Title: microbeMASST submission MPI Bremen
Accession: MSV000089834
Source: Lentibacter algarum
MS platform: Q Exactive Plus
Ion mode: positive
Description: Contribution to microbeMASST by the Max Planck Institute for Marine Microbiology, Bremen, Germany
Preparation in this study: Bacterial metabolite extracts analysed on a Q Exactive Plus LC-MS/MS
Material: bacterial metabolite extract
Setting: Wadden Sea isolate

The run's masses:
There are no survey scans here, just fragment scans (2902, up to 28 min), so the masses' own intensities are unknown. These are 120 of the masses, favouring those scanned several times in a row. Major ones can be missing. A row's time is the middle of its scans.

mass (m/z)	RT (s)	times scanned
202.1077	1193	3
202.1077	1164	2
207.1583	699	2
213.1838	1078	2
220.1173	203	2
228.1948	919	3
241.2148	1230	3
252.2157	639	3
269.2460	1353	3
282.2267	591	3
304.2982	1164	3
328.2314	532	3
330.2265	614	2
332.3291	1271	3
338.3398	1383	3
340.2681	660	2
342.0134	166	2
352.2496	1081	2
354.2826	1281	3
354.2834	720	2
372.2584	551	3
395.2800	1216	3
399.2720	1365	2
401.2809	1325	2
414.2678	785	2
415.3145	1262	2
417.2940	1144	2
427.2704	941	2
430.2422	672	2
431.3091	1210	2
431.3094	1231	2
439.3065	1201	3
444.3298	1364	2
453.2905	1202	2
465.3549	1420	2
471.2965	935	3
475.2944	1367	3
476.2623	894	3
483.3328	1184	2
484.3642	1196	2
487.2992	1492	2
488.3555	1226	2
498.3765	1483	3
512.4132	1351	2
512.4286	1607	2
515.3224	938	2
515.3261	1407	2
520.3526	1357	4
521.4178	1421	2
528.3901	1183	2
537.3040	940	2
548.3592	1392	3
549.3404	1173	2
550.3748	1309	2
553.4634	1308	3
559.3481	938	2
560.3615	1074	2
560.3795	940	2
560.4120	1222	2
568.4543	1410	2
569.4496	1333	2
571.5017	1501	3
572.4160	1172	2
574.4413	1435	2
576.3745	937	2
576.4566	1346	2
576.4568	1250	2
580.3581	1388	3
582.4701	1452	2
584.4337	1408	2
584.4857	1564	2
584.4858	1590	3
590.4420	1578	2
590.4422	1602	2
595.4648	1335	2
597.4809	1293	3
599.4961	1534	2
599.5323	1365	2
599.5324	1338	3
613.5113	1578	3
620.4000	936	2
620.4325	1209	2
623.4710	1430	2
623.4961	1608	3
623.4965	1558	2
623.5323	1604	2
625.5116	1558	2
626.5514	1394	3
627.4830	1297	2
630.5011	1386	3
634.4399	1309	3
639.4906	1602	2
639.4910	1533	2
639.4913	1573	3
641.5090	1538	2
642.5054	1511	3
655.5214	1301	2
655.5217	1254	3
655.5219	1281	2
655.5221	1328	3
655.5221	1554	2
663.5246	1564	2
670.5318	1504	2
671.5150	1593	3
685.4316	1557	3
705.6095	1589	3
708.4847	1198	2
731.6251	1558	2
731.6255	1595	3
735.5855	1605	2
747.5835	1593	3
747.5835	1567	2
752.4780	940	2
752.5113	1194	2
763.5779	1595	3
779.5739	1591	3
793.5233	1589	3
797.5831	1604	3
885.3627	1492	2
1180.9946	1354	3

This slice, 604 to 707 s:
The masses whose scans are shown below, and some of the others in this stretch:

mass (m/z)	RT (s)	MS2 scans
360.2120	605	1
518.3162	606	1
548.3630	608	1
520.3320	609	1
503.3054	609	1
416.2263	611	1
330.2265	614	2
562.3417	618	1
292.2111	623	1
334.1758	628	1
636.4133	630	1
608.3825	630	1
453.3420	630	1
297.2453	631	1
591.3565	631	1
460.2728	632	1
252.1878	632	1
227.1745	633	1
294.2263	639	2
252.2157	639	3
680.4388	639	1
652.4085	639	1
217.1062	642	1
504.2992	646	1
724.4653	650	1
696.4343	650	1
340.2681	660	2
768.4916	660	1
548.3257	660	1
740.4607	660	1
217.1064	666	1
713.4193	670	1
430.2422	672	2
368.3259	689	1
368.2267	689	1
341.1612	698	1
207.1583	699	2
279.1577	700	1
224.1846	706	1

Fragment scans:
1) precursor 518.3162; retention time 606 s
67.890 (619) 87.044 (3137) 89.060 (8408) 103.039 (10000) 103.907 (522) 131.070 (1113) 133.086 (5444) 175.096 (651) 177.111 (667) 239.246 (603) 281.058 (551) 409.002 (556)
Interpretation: Ion C22H48NO12+, likely [M+NH4]+ of C22H44O12; structure open.
Fragment ions:
  87.044: C4H7O2+
  89.060: C4H9O2+
  103.039: C4H7O3+
  131.070: C6H11O3+
  133.086: C6H13O3+
  175.096: C8H15O4+
  177.111: C8H17O4+
Possible structures for C22H44O12 [M+NH4]+ (probability):
  CCOC(=O)COCCOCCOCCOCCOCCOCCOCCOCCOCCO (in silico): 0.20
  COC(=O)CCOCCOCCOCCOCCOCCOCCOCCOCCOCCO: 0.03
  other: 0.77

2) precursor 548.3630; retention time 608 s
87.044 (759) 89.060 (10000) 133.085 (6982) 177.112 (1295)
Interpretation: Ion C24H54NO12+, likely [M+NH4]+ of C24H50O12; structure open. Likely class: Organooxygen compounds.
Fragment ions:
  87.044: C4H7O2+
  89.060: C4H9O2+
  133.085: C6H13O3+
  177.112: C8H17O4+
Possible structures for C24H50O12 [M+NH4]+ (probability):
  CCOCCOCCOCCOCCOCCOCCOCCOCCOCCOCCOCCO (in silico): 0.13
  other: 0.87

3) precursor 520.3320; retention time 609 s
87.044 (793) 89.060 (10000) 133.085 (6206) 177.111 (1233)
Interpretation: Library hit: undecaethylene glycol; C22H46O12; [M+NH4]+; OCCOCCOCCOCCOCCOCCOCCOCCOCCOCCOCCO. Class: Organic oxygen compounds > Organooxygen compounds.
Fragment ions:
  87.044: C4H7O2+
  89.060: C4H9O2+ (*CCOCCO)
  133.085: C6H13O3+ (*CCOCCOCCO)
  177.111: C8H17O4+ (*CCOCCOCCOCCO)

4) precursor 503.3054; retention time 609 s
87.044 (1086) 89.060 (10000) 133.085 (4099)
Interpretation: Appears at about the same time as scan 3, and together they fit one molecule, C22H46O12, as [M+NH4]+ there and [M+H]+ here. [M+H]+, C22H46O12, OCCOCCOCCOCCOCCOCCOCCOCCOCCOCCOCCO, undecaethylene glycol [level 2].
Fragment ions:
  87.044: C4H7O2+
  89.060: C4H9O2+ (*CCOCCO)
  133.085: C6H13O3+ (*CCOCCOCCO)

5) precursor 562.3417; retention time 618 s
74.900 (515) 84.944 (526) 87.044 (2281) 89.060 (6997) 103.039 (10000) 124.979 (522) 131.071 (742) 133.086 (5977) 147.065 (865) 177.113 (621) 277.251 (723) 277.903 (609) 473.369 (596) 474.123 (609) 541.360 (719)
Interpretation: Ion C24H52NO13+, likely [M+NH4]+ of C24H48O13; structure open. Likely class: Carboxylic acids and derivatives.
Fragment ions:
  87.044: C4H7O2+
  89.060: C4H9O2+
  103.039: C4H7O3+
  131.071: C6H11O3+
  133.086: C6H13O3+
  147.065: C6H11O4+
Possible structures for C24H48O13 [M+NH4]+ (probability):
  CCOC(=O)COCCOCCOCCOCCOCCOCCOCCOCCOCCOCCO (in silico): 0.19
  COC(=O)CCOCCOCCOCCOCCOCCOCCOCCOCCOCCOCCO: 0.03
  other: 0.78

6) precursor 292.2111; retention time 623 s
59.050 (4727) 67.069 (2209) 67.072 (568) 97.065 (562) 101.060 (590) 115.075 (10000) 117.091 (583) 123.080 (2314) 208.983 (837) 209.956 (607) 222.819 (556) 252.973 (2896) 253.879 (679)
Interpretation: Best ion formula, uncertain: C14H30NO5+. This ion alone may not settle the call.
Fragment ions:
  59.050: C3H7O+
  97.065: C6H9O+
  101.060: C5H9O2+
  115.075: C6H11O2+
  117.091: C6H13O2+
  123.080: C8H11O+

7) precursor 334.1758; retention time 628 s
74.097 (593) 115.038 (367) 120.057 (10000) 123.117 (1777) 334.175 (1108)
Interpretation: Ion C16H29ClNO4+, likely [M+H]+ of C16H28ClNO4; structure open.
Fragment ions:
  74.097: C4H12N+
  120.057: C5H11ClN+
  123.117: C9H15+
  334.175: precursor
Possible structures for C16H28ClNO4 [M+H]+ (probability):
  CC1(C)CC(OC(=O)CCCC(=O)O)CC(C)(C)N1CCCl (in silico): 0.14
  other: 0.86

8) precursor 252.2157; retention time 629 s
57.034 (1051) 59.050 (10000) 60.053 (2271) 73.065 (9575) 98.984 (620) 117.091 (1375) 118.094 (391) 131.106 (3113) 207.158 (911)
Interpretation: Ion C12H30NO4+, likely [M+NH4]+ of C12H26O4; structure open. Likely class: Organooxygen compounds.
Fragment ions:
  57.034: C3H5O+
  59.050: C3H7O+
  73.065: C4H9O+
  117.091: C6H13O2+
  131.106: C7H15O2+
  207.158: C10H23O4+ (loss of C2H7N)

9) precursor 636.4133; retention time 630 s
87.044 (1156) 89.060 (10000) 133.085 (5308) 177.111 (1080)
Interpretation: Ion C28H62NO14+, likely [M+NH4]+ of C28H58O14; structure open. Likely class: Organooxygen compounds.
Fragment ions:
  87.044: C4H7O2+
  89.060: C4H9O2+
  133.085: C6H13O3+
  177.111: C8H17O4+
Possible structures for C28H58O14 [M+NH4]+ (probability):
  CCOCCOCCOCCOCCOCCOCCOCCOCCOCCOCCOCCOCCOCCO: 0.19
  OCCOCCOCCOCCOCCOCCOCCCCOCCOCCOCCOCCOCCOCCO (in silico): 0.13
  other: 0.68

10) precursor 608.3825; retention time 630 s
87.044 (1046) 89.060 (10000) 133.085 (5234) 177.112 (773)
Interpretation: HO-PEG13-OH, OCCOCCOCCOCCOCCOCCOCCOCCOCCOCCOCCOCCOCCO; C26H54O14, [M+NH4]+. No standard was run. Likely class: Organooxygen compounds.
Fragment ions:
  87.044: C4H7O2+
  89.060: C4H9O2+ (*CCOCCO)
  133.085: C6H13O3+ (*CCOCCOCCO)
  177.112: C8H17O4+ (*CCOCCOCCOCCO)
Possible structures for C26H54O14 [M+NH4]+ (probability):
  HO-PEG13-OH, OCCOCCOCCOCCOCCOCCOCCOCCOCCOCCOCCOCCOCCO: 0.97
  other: 0.03

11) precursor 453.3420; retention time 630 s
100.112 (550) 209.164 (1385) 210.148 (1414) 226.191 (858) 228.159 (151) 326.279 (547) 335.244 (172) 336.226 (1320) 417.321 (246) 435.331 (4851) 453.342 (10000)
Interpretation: Tentatively O=C1CCCCC(=O)NCCCCCCNC(=O)CCCCC(=O)NCCCCCCN1 (C24H44N4O4, [M+H]+). Likely class: Lactams.
Fragment ions:
  100.112: C6H14N+
  209.164: C12H21N2O+
  210.148: C12H20NO2+
  226.191: C12H24N3O+
  326.279: C18H36N3O2+
  336.226: C18H30N3O3+
  417.321: C24H41N4O2+ (loss of 2 H2O)
  435.331: C24H43N4O3+ (loss of H2O)
  453.342: precursor
Possible structures for C24H44N4O4 [M+H]+ (probability):
  O=C1CCCCC(=O)NCCCCCCNC(=O)CCCCC(=O)NCCCCCCN1: 0.63
  O=C1CCCCCNC(=O)CCCCCNC(=O)CCCCCNC(=O)CCCCCN1: 0.08
  other: 0.29

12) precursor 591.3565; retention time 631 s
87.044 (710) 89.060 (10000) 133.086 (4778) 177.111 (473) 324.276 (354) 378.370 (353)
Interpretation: Appears at about the same time as scan 10, and the two masses fit one molecule, C26H54O14, as [M+NH4]+ there and [M+H]+ here. HO-PEG13-OH, OCCOCCOCCOCCOCCOCCOCCOCCOCCOCCOCCOCCOCCO; C26H54O14, [M+H]+. No standard was run.
Fragment ions:
  87.044: C4H7O2+
  89.060: C4H9O2+ (*CCOCCO)
  133.086: C6H13O3+ (*CCOCCOCCO)
  177.111: C8H17O4+ (*CCOCCOCCOCCO)
Possible structures for C26H54O14 [M+H]+ (probability):
  HO-PEG13-OH, OCCOCCOCCOCCOCCOCCOCCOCCOCCOCCOCCOCCOCCO: 0.96
  other: 0.04

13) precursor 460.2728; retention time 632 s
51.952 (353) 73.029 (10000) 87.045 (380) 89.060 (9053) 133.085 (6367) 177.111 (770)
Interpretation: Ion C19H42NO11+, likely [M+NH4]+ of C19H38O11; structure open. Likely class: Carboxylic acids and derivatives.
Fragment ions:
  73.029: C3H5O2+
  89.060: C4H9O2+
  133.085: C6H13O3+
  177.111: C8H17O4+
Possible structures for C19H38O11 [M+NH4]+ (probability):
  O=COCCOCCOCCOCCOCCOCCOCCOCCOCCO (in silico): 0.21
  other: 0.79

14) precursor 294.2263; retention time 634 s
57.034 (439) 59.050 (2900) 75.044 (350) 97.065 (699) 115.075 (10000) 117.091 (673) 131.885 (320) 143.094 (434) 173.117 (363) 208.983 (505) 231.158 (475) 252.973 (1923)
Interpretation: Ion C14H32NO5+, likely [M+NH4]+ of C14H28O5; structure open.
Fragment ions:
  57.034: C3H5O+
  59.050: C3H7O+
  97.065: C6H9O+
  115.075: C6H11O2+
  117.091: C6H13O2+
  231.158: C12H23O4+

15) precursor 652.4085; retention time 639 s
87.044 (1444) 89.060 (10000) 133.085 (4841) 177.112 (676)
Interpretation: Likely HO-PEG14-OH, OCCOCCOCCOCCOCCOCCOCCOCCOCCOCCOCCOCCOCCOCCO (C28H58O15, [M+NH4]+). Likely class: Organooxygen compounds.
Fragment ions:
  87.044: C4H7O2+
  89.060: C4H9O2+ (*CCOCCO)
  133.085: C6H13O3+ (*CCOCCOCCO)
  177.112: C8H17O4+ (*CCOCCOCCOCCO)
Possible structures for C28H58O15 [M+NH4]+ (probability):
  HO-PEG14-OH, OCCOCCOCCOCCOCCOCCOCCOCCOCCOCCOCCOCCOCCOCCO: 0.86
  other: 0.14

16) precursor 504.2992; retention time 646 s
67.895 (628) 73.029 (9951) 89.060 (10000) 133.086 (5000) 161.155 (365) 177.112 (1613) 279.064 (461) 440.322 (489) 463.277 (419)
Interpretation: Ion C21H46NO12+, likely [M+NH4]+ of C21H42O12; structure open. Likely class: Carboxylic acids and derivatives.
Fragment ions:
  73.029: C3H5O2+
  89.060: C4H9O2+
  133.086: C6H13O3+
  177.112: C8H17O4+

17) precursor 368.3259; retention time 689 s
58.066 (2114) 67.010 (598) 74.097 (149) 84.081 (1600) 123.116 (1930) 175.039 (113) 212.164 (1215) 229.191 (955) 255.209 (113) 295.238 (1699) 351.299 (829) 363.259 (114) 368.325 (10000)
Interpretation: Ion C21H42N3O2+, likely [M+H]+ of C21H41N3O2; structure open.
Fragment ions:
  58.066: C3H8N+
  74.097: C4H12N+
  84.081: C5H10N+
  123.116: C9H15+
  212.164: C12H22NO2+
  229.191: C12H25N2O2+
  295.238: C17H31N2O2+ (loss of C4H11N)
  351.299: C21H39N2O2+ (loss of NH3)
  368.325: precursor

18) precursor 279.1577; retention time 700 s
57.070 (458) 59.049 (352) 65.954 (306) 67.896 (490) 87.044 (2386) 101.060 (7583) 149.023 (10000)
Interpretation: Ion C16H23O4+, likely [M+H]+ of C16H22O4; structure open.
Fragment ions:
  57.070: C4H9+
  87.044: C4H7O2+
  101.060: C5H9O2+
  149.023: C8H5O3+

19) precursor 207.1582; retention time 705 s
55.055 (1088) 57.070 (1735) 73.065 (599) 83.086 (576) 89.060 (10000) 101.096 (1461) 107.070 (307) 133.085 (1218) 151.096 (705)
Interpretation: Composition C10H23O4+; not identified further. Likely class: Organooxygen compounds.
Fragment ions:
  55.055: C4H7+
  57.070: C4H9+
  73.065: C4H9O+
  83.086: C6H11+
  89.060: C4H9O2+
  101.096: C6H13O+
  133.085: C6H13O3+ (loss of C4H10O)
  151.096: C6H15O4+ (loss of C4H8)

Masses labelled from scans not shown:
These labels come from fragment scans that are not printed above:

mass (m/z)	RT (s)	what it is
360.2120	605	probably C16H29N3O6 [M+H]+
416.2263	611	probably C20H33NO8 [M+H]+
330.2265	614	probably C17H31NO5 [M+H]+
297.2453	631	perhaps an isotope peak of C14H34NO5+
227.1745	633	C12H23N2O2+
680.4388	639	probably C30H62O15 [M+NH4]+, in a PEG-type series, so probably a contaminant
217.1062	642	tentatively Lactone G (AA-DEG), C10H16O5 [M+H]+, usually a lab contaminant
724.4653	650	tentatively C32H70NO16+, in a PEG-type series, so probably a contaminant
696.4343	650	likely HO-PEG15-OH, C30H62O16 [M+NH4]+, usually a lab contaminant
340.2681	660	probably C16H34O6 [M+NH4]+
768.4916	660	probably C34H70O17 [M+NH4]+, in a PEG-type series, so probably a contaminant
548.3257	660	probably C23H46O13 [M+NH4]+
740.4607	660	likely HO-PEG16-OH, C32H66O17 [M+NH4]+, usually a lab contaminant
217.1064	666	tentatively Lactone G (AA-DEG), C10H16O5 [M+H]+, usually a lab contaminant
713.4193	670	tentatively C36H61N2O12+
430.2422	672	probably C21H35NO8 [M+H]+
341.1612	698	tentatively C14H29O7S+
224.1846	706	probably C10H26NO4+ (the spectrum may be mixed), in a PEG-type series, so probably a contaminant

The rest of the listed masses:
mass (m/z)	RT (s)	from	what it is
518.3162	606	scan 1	probably C22H44O12 [M+NH4]+
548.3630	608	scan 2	probably C24H50O12 [M+NH4]+, in a PEG-type series, so probably a contaminant
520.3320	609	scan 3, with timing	probably [M+NH4]+ of the molecule that gives 503.3054 (putatively undecaethylene glycol), usually a lab contaminant
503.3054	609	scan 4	putatively undecaethylene glycol, C22H46O12 [M+H]+, usually a lab contaminant
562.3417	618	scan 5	probably C24H48O13 [M+NH4]+
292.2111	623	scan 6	tentatively C14H30NO5+
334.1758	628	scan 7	probably C16H28ClNO4 [M+H]+
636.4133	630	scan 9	probably C28H58O14 [M+NH4]+, in a PEG-type series, so probably a contaminant
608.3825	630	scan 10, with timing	probably [M+NH4]+ of the molecule that gives 591.3565 (HO-PEG13-OH), usually a lab contaminant
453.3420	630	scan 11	tentatively O=C1CCCCC(=O)NCCCCCCNC(=O)CCCCC(=O)NCCCCCCN1, C24H44N4O4 [M+H]+, usually a lab contaminant
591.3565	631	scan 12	HO-PEG13-OH, C26H54O14 [M+H]+, usually a lab contaminant
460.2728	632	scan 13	probably C19H38O11 [M+NH4]+
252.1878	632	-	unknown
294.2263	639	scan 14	probably C14H28O5 [M+NH4]+
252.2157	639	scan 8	probably C12H26O4 [M+NH4]+
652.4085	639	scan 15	likely HO-PEG14-OH, C28H58O15 [M+NH4]+, usually a lab contaminant
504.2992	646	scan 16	probably C21H42O12 [M+NH4]+
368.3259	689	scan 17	probably C21H41N3O2 [M+H]+
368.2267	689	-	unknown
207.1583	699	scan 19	C10H23O4+
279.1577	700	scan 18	probably C16H22O4 [M+H]+

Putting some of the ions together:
- At 609 s, 2 masses probably come from one molecule, putatively undecaethylene glycol (C22H46O12), usually a lab contaminant: 503.3054 [M+H]+ and 520.3320 [M+NH4]+.
- At 631 s, 2 masses probably come from one molecule, HO-PEG13-OH (C26H54O14), usually a lab contaminant: 591.3565 [M+H]+ and 608.3825 [M+NH4]+.